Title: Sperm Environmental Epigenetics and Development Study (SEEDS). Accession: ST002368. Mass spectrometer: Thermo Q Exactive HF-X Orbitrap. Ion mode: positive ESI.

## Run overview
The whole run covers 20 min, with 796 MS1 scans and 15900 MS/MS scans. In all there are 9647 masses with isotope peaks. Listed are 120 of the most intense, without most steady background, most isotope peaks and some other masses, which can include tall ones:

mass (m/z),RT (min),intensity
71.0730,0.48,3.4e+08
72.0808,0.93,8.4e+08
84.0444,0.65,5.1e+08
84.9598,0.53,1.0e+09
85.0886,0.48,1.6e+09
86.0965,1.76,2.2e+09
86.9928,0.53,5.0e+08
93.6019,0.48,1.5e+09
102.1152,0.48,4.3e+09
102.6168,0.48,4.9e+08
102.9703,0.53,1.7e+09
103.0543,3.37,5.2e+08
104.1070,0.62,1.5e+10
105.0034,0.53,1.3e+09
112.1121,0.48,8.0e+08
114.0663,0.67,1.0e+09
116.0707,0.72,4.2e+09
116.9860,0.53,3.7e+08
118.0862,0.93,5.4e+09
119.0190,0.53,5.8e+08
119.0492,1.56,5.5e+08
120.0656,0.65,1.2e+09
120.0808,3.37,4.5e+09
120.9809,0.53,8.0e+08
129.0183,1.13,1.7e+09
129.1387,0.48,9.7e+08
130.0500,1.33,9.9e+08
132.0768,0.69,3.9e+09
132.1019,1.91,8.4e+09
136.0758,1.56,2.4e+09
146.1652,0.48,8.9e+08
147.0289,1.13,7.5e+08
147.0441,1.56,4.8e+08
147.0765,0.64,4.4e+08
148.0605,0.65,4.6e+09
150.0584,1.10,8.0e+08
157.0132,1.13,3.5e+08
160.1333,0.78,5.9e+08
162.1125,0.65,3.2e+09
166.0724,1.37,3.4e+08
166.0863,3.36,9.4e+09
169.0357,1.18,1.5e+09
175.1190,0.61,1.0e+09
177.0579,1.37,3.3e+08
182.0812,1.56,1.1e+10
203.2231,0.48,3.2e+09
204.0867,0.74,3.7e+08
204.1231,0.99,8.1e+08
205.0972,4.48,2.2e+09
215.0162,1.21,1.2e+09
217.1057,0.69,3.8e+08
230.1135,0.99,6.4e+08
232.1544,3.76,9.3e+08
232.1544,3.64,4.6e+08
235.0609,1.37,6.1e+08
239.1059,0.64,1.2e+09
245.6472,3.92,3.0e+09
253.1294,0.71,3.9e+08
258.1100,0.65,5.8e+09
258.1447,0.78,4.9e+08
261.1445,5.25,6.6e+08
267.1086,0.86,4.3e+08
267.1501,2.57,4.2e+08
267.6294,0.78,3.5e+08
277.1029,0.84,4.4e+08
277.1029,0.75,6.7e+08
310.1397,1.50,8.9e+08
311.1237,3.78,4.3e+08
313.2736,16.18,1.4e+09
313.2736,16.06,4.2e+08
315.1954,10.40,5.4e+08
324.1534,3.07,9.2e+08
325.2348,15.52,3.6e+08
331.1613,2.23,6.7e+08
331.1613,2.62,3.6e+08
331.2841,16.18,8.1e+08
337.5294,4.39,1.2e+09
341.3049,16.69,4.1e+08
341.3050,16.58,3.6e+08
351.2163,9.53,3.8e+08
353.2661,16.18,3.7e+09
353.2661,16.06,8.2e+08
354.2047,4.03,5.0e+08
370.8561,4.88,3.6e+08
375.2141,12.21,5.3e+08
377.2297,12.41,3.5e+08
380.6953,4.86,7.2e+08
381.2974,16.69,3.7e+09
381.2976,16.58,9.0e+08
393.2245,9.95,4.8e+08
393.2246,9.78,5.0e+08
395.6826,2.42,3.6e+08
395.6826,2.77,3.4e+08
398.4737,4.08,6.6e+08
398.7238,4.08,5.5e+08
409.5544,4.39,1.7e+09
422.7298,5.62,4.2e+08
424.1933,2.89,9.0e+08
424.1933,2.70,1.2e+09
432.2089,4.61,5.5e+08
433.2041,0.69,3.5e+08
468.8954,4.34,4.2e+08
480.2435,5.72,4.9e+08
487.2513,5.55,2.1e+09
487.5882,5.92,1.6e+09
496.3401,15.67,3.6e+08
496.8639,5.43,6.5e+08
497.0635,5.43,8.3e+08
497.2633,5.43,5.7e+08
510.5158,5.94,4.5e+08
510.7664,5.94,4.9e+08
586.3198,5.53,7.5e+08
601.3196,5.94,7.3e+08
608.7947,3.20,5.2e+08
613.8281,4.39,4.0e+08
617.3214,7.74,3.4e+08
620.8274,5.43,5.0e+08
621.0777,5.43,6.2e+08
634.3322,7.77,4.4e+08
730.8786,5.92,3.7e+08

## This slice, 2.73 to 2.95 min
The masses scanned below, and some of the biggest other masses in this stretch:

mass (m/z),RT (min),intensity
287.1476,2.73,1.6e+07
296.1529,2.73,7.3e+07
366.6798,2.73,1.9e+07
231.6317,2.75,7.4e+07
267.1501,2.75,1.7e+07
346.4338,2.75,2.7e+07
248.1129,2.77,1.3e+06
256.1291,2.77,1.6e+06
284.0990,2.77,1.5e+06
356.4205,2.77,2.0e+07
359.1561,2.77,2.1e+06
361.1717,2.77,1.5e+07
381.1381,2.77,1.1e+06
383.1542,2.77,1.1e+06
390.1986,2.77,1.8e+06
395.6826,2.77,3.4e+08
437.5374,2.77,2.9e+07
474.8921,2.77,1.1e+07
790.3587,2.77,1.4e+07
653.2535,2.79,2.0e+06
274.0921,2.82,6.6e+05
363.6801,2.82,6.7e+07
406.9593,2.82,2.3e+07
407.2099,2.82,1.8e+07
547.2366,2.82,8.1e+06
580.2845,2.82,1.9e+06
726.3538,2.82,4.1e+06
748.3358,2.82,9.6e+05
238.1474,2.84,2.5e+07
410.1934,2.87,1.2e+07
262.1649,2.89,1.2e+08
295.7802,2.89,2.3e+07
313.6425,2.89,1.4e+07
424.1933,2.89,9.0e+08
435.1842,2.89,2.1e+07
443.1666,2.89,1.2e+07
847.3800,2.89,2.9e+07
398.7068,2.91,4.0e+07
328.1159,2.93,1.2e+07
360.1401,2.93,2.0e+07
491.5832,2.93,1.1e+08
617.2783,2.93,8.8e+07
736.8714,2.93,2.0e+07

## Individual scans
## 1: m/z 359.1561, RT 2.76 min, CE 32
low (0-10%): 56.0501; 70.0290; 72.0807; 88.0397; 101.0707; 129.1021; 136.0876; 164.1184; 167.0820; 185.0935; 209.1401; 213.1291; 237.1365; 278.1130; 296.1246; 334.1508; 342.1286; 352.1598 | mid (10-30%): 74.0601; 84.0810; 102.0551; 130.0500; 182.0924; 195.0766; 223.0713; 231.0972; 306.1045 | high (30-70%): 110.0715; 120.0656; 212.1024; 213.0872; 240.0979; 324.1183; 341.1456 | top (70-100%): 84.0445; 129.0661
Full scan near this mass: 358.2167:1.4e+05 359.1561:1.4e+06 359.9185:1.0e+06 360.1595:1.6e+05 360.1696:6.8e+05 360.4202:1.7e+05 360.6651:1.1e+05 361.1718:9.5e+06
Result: Ion C14H23N4O7+, likely [M+H]+ of C14H22N4O7; structure open. Class: Polypeptides.
Peaks: 342.1286 = C14H20N3O7+ (loss of NH3) | 341.1456 = C14H21N4O6+ (loss of H2O) | 324.1183 = C14H18N3O6+ (loss of H2O + NH3) | 278.1130 = C13H16N3O4+ | 240.0979 = C10H14N3O4+ (loss of C4H9NO3) | 231.0972 = C9H15N2O5+ (loss of C5H8N2O2) | 223.0713 = C10H11N2O4+ (loss of C4H12N2O3) | 213.0872 = C9H13N2O4+ (loss of C5H10N2O3) | 212.1024 = C9H14N3O3+ (loss of C5H9NO4) | 209.1401 = C10H17N4O+ (loss of C4H6O6) | 195.0766 = C9H11N2O3+ (loss of C5H12N2O4) | 182.0924 = C8H12N3O2+ (loss of C6H11NO5) | 167.0820 = C8H11N2O2+ (loss of C6H12N2O5) | 136.0876 = C7H10N3+ | 130.0500 = C5H8NO3+ | 129.1021 = C6H13N2O+ | 129.0661 = C5H9N2O2+ | 120.0656 = C4H10NO3+ | 110.0715 = C5H8N3+ | 102.0551 = C4H8NO2+ | 88.0397 = C3H6NO2+ | 84.0810 = C5H10N+ | 84.0445 = C4H6NO+ | 74.0601 = C3H8NO+ | 72.0807 = C4H10N+ | 70.0290 = C3H4NO+ | 56.0501 = C3H6N+

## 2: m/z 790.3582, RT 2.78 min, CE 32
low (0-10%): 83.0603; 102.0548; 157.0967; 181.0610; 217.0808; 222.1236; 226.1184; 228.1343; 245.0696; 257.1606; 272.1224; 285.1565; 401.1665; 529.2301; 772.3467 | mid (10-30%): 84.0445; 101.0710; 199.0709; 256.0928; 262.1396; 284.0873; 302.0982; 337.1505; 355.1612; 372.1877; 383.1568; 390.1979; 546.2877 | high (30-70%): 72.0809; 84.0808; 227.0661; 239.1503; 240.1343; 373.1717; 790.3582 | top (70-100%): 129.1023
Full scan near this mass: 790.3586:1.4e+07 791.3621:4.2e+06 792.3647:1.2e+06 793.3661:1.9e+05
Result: Ion C31H52N9O15+, likely [M+H]+ of C31H51N9O15; structure open.
Peaks: 790.3582 = C31H52N9O15+ precursor | 772.3467 = C31H50N9O14+ (loss of H2O) | 302.0982 = C11H16N3O7+ | 284.0873 = C11H14N3O6+ | 262.1396 = C10H20N3O5+ | 257.1606 = C11H21N4O3+ | 256.0928 = C10H14N3O5+ | 240.1343 = C11H18N3O3+ | 239.1503 = C11H19N4O2+ | 228.1343 = C10H18N3O3+ | 227.0661 = C9H11N2O5+ | 226.1184 = C10H16N3O3+ | 222.1236 = C11H16N3O2+ | 199.0709 = C8H11N2O4+ | 181.0610 = C8H9N2O3+ | 157.0967 = C7H13N2O2+ | 129.1023 = C6H13N2O+ | 102.0548 = C4H8NO2+ | 101.0710 = C4H9N2O+ | 84.0808 = C5H10N+ | 84.0445 = C4H6NO+ | 83.0603 = C4H7N2+ | 72.0809 = C4H10N+

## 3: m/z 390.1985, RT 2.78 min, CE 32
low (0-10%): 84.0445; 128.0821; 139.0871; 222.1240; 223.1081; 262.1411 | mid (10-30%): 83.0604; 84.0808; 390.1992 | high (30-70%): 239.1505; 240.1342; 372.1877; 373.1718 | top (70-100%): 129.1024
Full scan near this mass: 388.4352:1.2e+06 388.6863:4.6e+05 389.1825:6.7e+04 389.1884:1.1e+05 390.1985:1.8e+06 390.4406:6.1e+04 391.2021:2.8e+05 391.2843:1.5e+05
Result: Comes out with scan 2, whose fragments include this mass, so it may be a piece broken off in the ion source. Without that clue: Ion C15H28N5O7+, likely [M+H]+ of C15H27N5O7; structure open. Class: Polypeptides.
Chance of each structure for C15H27N5O7 [M+H]+: Gln-Lys-Asp, NCCCCC(NC(=O)C(N)CCC(N)=O)C(=O)NC(CC(=O)O)C(=O)O, p=0.48 | not listed, p=0.52
Peaks: 390.1992 = C15H28N5O7+ precursor | 373.1718 = C15H25N4O7+ (loss of NH3) | 372.1877 = C15H26N5O6+ (loss of H2O) | 240.1342 = C11H18N3O3+ (loss of C4H10N2O4) | 239.1505 = C11H19N4O2+ (loss of C4H9NO5) | 222.1240 = C11H16N3O2+ (loss of C4H12N2O5) | 129.1024 = C6H13N2O+ | 128.0821 = C5H10N3O+ | 84.0808 = C5H10N+ | 84.0445 = C4H6NO+ | 83.0604 = C4H7N2+

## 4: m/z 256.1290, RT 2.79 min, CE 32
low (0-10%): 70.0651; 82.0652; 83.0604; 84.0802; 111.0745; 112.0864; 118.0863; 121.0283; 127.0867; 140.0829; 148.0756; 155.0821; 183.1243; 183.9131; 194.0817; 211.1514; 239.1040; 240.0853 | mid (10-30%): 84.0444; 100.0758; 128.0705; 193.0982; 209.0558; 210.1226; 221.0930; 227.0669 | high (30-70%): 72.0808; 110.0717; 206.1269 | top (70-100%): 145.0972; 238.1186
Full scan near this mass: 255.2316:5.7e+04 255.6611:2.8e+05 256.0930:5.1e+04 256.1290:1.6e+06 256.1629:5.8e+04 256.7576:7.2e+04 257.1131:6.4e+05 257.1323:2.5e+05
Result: Composition C11H18N3O4+; not identified further. Class: Carboxylic acids and derivatives.
Peaks: 238.1186 = C11H16N3O3+ (loss of H2O) | 221.0930 = C11H13N2O3+ (loss of H2O + NH3) | 194.0817 = C10H12NO3+ (loss of CH6N2O) | 193.0982 = C10H13N2O2+ (loss of CH5NO2) | 155.0821 = C7H11N2O2+ (loss of C4H7NO2) | 148.0756 = C9H10NO+ (loss of C2H8N2O3) | 145.0972 = C6H13N2O2+ (loss of C5H5NO2) | 128.0705 = C6H10NO2+ (loss of C5H8N2O2) | 127.0867 = C6H11N2O+ (loss of C5H7NO3) | 118.0863 = C5H12NO2+ (loss of C6H6N2O2) | 112.0864 = C5H10N3+ (loss of C6H8O4) | 110.0717 = C5H8N3+ (loss of C6H10O4) | 100.0758 = C5H10NO+ (loss of C6H8N2O3) | 84.0444 = C4H6NO+ (loss of C7H12N2O3) | 83.0604 = C4H7N2+ (loss of C7H11NO4) | 82.0652 = C5H8N+ (loss of C6H10N2O4) | 72.0808 = C4H10N+ (loss of C7H8N2O4) | 70.0651 = C4H8N+ (loss of C7H10N2O4)

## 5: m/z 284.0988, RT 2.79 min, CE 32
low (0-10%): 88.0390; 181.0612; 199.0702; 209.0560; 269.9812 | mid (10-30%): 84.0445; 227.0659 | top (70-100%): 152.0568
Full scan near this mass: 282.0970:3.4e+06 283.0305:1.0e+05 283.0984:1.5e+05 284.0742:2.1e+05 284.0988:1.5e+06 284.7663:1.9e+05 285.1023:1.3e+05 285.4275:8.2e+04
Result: Tentative composition C10H14N5O5+.
Chance of each structure for C10H13N5O5 [M+H]+: Guanosine, Nc1nc2c(ncn2C2OC(CO)C(O)C2O)c(=O)[nH]1, p=0.13 | not listed, p=0.87
Peaks: 227.0659 = C9H11N2O5+ (loss of CH3N3) | 181.0612 = C8H9N2O3+ (loss of C2H5N3O2) | 152.0568 = C5H6N5O+ (loss of C5H8O4) | 84.0445 = C4H6NO+

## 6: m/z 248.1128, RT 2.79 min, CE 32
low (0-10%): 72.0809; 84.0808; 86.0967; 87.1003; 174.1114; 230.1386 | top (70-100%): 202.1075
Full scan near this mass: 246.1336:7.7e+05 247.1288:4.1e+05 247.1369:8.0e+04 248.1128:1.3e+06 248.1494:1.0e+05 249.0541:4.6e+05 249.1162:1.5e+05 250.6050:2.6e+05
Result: Ion C10H18NO6+, likely [M+H]+ of C10H17NO6; structure open. Class: Carboxylic acids and derivatives.
Peaks: 202.1075 = C9H16NO4+ (loss of CH2O2) | 86.0967 = C5H12N+ (loss of C5H6O6) | 84.0808 = C5H10N+ (loss of C5H8O6) | 72.0809 = C4H10N+ (loss of C6H8O6)

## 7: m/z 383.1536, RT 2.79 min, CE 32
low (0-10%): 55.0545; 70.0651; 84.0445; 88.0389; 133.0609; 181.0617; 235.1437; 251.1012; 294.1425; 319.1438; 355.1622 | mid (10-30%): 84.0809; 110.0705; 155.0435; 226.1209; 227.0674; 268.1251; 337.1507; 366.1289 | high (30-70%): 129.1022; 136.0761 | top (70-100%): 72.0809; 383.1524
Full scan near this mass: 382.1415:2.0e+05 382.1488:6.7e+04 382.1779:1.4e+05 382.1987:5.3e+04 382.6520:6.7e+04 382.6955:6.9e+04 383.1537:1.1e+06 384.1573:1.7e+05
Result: Ion C14H24N4NaO7+, likely [M+Na]+ of C14H24N4O7; structure open.
Peaks: 383.1524 = C14H24N4NaO7+ precursor | 366.1289 = C14H21N3NaO7+ (loss of NH3) | 294.1425 = C12H21N3NaO4+ (loss of C2H3NO3) | 251.1012 = C10H16N2NaO4+ (loss of C4H8N2O3) | 235.1437 = C13H19N2O2+ (loss of CH5N2NaO5) | 226.1209 = C13H17NNaO+ (loss of CH7N3O6) | 155.0435 = C4H8N2NaO3+ | 136.0761 = C8H10NO+ | 129.1022 = C6H13N2O+ | 88.0389 = C3H6NO2+ | 84.0809 = C5H10N+ | 84.0445 = C4H6NO+ | 72.0809 = C4H10N+ | 70.0651 = C4H8N+ | 55.0545 = C4H7+

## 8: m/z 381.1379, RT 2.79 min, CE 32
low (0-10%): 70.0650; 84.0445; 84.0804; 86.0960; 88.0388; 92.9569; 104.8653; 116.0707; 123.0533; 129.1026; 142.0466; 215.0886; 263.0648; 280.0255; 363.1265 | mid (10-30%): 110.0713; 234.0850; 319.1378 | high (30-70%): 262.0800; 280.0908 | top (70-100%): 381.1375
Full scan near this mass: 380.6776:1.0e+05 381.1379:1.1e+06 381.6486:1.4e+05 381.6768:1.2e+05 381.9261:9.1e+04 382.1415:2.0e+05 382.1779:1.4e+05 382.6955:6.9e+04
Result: Comes out with scan 1, and the two masses fit one molecule, C14H22N4O7, as [M+H]+ there and [M+Na]+ here. The ion is then C14H22N4NaO7+.
Peaks: 381.1375 = C14H22N4NaO7+ precursor | 363.1265 = C14H20N4NaO6+ (loss of H2O) | 319.1378 = C13H20N4NaO4+ (loss of CH2O3) | 280.0908 = C10H15N3NaO5+ (loss of C4H7NO2) | 263.0648 = C10H12N2NaO5+ (loss of C4H10N2O2) | 262.0800 = C10H13N3NaO4+ (loss of C4H9NO3) | 234.0850 = C9H13N3NaO3+ (loss of C5H9NO4) | 215.0886 = C8H16NaO5+ (loss of C6H6N4O2) | 129.1026 = C6H13N2O+ | 123.0533 = C4H8N2NaO+ | 116.0707 = C5H10NO2+ | 110.0713 = C5H8N3+ | 88.0388 = C3H6NO2+ | 86.0960 = C5H12N+ | 84.0804 = C5H10N+ | 84.0445 = C4H6NO+ | 70.0650 = C4H8N+

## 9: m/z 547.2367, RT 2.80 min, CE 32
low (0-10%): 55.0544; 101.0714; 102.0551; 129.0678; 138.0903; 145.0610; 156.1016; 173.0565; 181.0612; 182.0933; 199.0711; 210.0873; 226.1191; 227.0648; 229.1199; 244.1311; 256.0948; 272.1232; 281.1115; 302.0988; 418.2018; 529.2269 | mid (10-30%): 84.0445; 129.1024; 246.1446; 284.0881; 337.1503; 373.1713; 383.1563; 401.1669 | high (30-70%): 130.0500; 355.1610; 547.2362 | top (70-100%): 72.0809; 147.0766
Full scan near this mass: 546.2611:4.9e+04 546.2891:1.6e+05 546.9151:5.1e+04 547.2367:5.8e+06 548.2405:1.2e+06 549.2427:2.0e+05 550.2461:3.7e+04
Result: Ion C21H35N6O11+, likely [M+H]+ of C21H34N6O11; structure open. Class: Polypeptides.
Chance of each structure for C21H34N6O11 [M+H]+: CC(C)C(NC(=O)CNC(=O)C(CC(=O)O)NC(=O)C(N)CCC(=O)O)C(=O)NC(CCC(N)=O)C(=O)O (in silico), p=0.13 | not listed, p=0.87
Peaks: 547.2362 = C21H35N6O11+ precursor | 529.2269 = C21H33N6O10+ (loss of H2O) | 401.1669 = C16H25N4O8+ (loss of C5H10N2O3) | 302.0988 = C11H16N3O7+ | 284.0881 = C11H14N3O6+ | 246.1446 = C10H20N3O4+ | 229.1199 = C11H13N6+ | 226.1191 = C10H16N3O3+ | 199.0711 = C8H11N2O4+ | 181.0612 = C8H9N2O3+ | 156.1016 = C8H14NO2+ | 147.0766 = C5H11N2O3+ | 145.0610 = C5H9N2O3+ | 130.0500 = C5H8NO3+ | 129.1024 = C6H13N2O+ | 102.0551 = C4H8NO2+ | 101.0714 = C4H9N2O+ | 84.0445 = C4H6NO+ | 72.0809 = C4H10N+

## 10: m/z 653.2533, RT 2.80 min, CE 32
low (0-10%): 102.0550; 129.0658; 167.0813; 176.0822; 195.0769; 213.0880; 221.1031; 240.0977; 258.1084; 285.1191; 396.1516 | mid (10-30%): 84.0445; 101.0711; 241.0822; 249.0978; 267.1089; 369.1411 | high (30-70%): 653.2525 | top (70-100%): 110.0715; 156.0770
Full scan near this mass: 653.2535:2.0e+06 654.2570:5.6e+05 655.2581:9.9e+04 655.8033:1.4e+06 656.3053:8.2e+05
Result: Tentative composition C26H37N8O12+.
Peaks: 653.2525 = C26H37N8O12+ precursor | 267.1089 = C11H15N4O4+ | 258.1084 = C10H16N3O5+ | 241.0822 = C10H13N2O5+ | 240.0977 = C10H14N3O4+ | 195.0769 = C9H11N2O3+ | 156.0770 = C6H10N3O2+ | 110.0715 = C5H8N3+ | 102.0550 = C4H8NO2+ | 101.0711 = C4H9N2O+ | 84.0445 = C4H6NO+

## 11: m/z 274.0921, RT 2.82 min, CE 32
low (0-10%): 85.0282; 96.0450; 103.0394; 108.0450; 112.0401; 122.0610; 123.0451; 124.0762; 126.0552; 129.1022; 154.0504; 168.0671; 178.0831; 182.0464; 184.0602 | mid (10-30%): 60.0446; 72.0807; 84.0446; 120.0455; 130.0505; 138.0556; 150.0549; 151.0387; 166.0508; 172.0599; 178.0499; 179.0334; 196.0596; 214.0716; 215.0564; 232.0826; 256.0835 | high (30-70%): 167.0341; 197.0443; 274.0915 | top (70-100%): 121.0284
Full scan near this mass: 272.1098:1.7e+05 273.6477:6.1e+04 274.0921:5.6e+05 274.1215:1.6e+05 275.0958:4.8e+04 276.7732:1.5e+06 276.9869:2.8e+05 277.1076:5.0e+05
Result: Putatively N-acetylneuraminate (C11H19NO9, [M+H-2H2O]+): OC(=O)C1(O)CC(O)C(N=C(C)O)C(C(O)C(O)CO)O1.
Peaks: 274.0915 = C11H16NO7+ precursor | 232.0826 = C9H14NO6+ (loss of C2H2O) | 214.0716 = C9H12NO5+ (loss of C2H4O2) | 197.0443 = C9H9O5+ (loss of C2H7NO2) | 196.0596 = C9H10NO4+ (loss of C2H6O3) | 184.0602 = C8H10NO4+ (loss of C3H6O3) | 179.0334 = C9H7O4+ | 178.0499 = C9H8NO3+ | 172.0599 = C7H10NO4+ (loss of C4H6O3) | 167.0341 = C8H7O4+ (loss of C3H9NO3) | 166.0508 = C8H8NO3+ (loss of C3H8O4) | 154.0504 = C7H8NO3+ (loss of C4H8O4) | 151.0387 = C8H7O3+ (loss of C3H9NO4) | 150.0549 = C8H8NO2+ (loss of C3H8O5) | 138.0556 = C7H8NO2+ (loss of C4H8O5) | 130.0505 = C5H8NO3+ (loss of C6H8O4) | 126.0552 = C6H8NO2+ (loss of C5H8O5) | 124.0762 = C7H10NO+ (loss of C4H6O6) | 123.0451 = C7H7O2+ (loss of C4H9NO5) | 122.0610 = C7H8NO+ (loss of C4H8O6) | 121.0284 = C7H5O2+ (loss of C4H11NO5) | 112.0401 = C5H6NO2+ (loss of C6H10O5) | 108.0450 = C6H6NO+ (loss of C5H10O6) | 103.0394 = C4H7O3+ (loss of C7H9NO4) | 96.0450 = C5H6NO+ (loss of C6H10O6) | 85.0282 = C4H5O2+ (loss of C7H11NO5) | 84.0446 = C4H6NO+ (loss of C7H10O6) | 60.0446 = C2H6NO+

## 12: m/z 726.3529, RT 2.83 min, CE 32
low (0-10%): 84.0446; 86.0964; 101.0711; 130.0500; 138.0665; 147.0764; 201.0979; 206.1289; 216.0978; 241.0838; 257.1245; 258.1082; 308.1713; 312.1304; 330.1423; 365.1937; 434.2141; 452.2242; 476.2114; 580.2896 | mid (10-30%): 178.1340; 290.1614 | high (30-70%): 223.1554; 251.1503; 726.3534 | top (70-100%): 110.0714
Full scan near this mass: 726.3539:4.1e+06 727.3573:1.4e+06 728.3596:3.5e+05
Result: Ion C29H48N11O11+, likely [M+H]+ of C29H47N11O11; structure open.
Chance of each structure for C29H47N11O11 [M+H]+: CC(C)CC(NC(=O)C(N)Cc1cnc[nH]1)C(=O)NCC(=O)NCC(=O)NC(CO)C(=O)NC(CCC(N)=O)C(=O)NC(CCC(N)=O)C(=O)O (in silico), p=0.11 | not listed, p=0.89
Peaks: 726.3534 = C29H48N11O11+ precursor | 290.1614 = C14H20N5O2+ | 258.1082 = C10H16N3O5+ | 257.1245 = C10H17N4O4+ | 251.1503 = C12H19N4O2+ | 223.1554 = C11H19N4O+ | 206.1289 = C11H16N3O+ | 178.1340 = C10H16N3+ | 147.0764 = C5H11N2O3+ | 138.0665 = C6H8N3O+ | 110.0714 = C5H8N3+ | 101.0711 = C4H9N2O+ | 86.0964 = C5H12N+

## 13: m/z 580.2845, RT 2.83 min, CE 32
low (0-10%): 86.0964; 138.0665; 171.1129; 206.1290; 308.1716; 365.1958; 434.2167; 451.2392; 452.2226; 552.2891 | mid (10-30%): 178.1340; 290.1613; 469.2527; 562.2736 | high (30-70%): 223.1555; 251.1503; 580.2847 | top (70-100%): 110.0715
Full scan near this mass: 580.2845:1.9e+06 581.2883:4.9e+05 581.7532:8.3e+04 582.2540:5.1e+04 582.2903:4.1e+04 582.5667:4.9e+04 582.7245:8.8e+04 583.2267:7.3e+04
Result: Ion C24H38N9O8+, likely [M+H]+ of C24H37N9O8; structure open.
Peaks: 580.2847 = C24H38N9O8+ precursor | 562.2736 = C24H36N9O7+ (loss of H2O) | 552.2891 = C23H38N9O7+ (loss of CO) | 469.2527 = C19H33N8O6+ (loss of C5H5NO2) | 452.2226 = C14H30N9O8+ (loss of C10H8) | 290.1613 = C14H20N5O2+ | 251.1503 = C12H19N4O2+ | 223.1555 = C11H19N4O+ | 206.1290 = C11H16N3O+ | 178.1340 = C10H16N3+ | 138.0665 = C6H8N3O+ | 110.0715 = C5H8N3+ | 86.0964 = C5H12N+

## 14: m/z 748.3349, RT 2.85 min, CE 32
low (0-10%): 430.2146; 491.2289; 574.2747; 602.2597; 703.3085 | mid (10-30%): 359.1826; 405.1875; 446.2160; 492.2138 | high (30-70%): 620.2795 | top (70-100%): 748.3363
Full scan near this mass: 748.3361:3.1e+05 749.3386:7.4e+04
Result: Comes out with scan 12, and the two masses fit one molecule, C29H47N11O11, as [M+H]+ there and [M+Na]+ here. So this ion is probably C29H47N11NaO11+.
Peaks: 748.3363 = C29H47N11NaO11+ precursor | 602.2597 = C27H36N7O9+

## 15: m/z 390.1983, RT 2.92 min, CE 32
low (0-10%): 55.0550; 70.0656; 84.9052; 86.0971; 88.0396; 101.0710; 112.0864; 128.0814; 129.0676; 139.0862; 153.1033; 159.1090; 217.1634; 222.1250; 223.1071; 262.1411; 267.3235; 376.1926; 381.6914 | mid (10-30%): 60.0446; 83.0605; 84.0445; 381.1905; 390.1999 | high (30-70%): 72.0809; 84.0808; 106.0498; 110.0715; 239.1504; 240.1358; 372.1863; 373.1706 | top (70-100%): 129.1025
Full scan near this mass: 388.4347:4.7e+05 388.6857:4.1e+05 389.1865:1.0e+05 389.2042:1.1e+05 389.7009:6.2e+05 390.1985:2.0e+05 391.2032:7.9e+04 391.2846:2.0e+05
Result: Comes out with scan 2, which has this ion among its fragments, so it may be a piece broken off in the ion source. From this scan alone: Low-mass fragments fit 129.1025 C6H13N2O+, 110.0715 C5H8N3+, 106.0498 C3H8NO3+, 88.0396 C3H6NO2+, 86.0971 C5H12N+, 84.0808 C5H10N+, 84.0445 C4H6NO+, 83.0605 C4H7N2+, 72.0809 C4H10N+, 60.0446 C2H6NO+. Often a marker: 110.0715 (histidine immonium), 84.0808 (lysine or pipecolate immonium), 84.0445 (glutamate or glutamine fragment); isomers are possible. Formula: undetermined. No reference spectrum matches. The spectrum may be mixed.

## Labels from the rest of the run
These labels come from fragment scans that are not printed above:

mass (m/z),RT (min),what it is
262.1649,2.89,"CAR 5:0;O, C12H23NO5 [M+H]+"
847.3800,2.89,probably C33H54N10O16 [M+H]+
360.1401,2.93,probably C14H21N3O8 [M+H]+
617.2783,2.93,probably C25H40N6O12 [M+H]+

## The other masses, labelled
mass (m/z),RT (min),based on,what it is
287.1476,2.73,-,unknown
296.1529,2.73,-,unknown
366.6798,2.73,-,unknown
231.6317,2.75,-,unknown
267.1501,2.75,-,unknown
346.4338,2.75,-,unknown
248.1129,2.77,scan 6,probably C10H17NO6 [M+H]+
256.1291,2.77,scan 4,C11H18N3O4+
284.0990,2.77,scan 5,tentatively C10H14N5O5+
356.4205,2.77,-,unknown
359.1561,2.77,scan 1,probably C14H22N4O7 [M+H]+
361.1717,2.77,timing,probably [M+H]+ of the molecule that gives 383.1542 (C14H24N4O7)
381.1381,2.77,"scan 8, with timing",probably [M+Na]+ of the molecule that gives 359.1561 (C14H22N4O7)
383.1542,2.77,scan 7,probably C14H24N4O7 [M+Na]+
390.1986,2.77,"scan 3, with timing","C15H28N5O7+, probably an in-source fragment of the molecule that gives 790.3587 (C31H51N9O15)"
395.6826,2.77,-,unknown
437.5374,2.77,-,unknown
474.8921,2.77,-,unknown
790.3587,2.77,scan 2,probably C31H51N9O15 [M+H]+
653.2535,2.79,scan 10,tentatively C26H37N8O12+
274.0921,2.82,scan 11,"putatively N-acetylneuraminate, C11H19NO9 [M+H-2H2O]+"
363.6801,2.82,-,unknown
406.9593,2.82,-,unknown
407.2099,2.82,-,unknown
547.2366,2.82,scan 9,probably C21H34N6O11 [M+H]+
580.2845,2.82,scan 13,probably C24H37N9O8 [M+H]+
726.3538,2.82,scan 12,probably C29H47N11O11 [M+H]+
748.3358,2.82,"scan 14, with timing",probably [M+Na]+ of the molecule that gives 726.3538 (C29H47N11O11)
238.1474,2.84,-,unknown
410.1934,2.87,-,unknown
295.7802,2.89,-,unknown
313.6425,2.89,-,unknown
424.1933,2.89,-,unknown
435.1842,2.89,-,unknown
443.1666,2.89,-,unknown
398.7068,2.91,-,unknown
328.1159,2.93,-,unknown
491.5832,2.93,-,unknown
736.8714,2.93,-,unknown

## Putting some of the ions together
- At 2.77 min, 2 masses probably come from one molecule, C31H51N9O15: 790.3587 [M+H]+ and 390.1986 fragment.
- At 2.77 min, 2 masses probably come from one molecule, C14H22N4O7: 359.1561 [M+H]+ and 381.1381 [M+Na]+.
- At 2.77 min, 2 masses probably come from one molecule, C14H24N4O7: 383.1542 [M+Na]+ and 361.1717 [M+H]+.
- At 2.82 min, 2 masses probably come from one molecule, C29H47N11O11: 726.3538 [M+H]+ and 748.3358 [M+Na]+.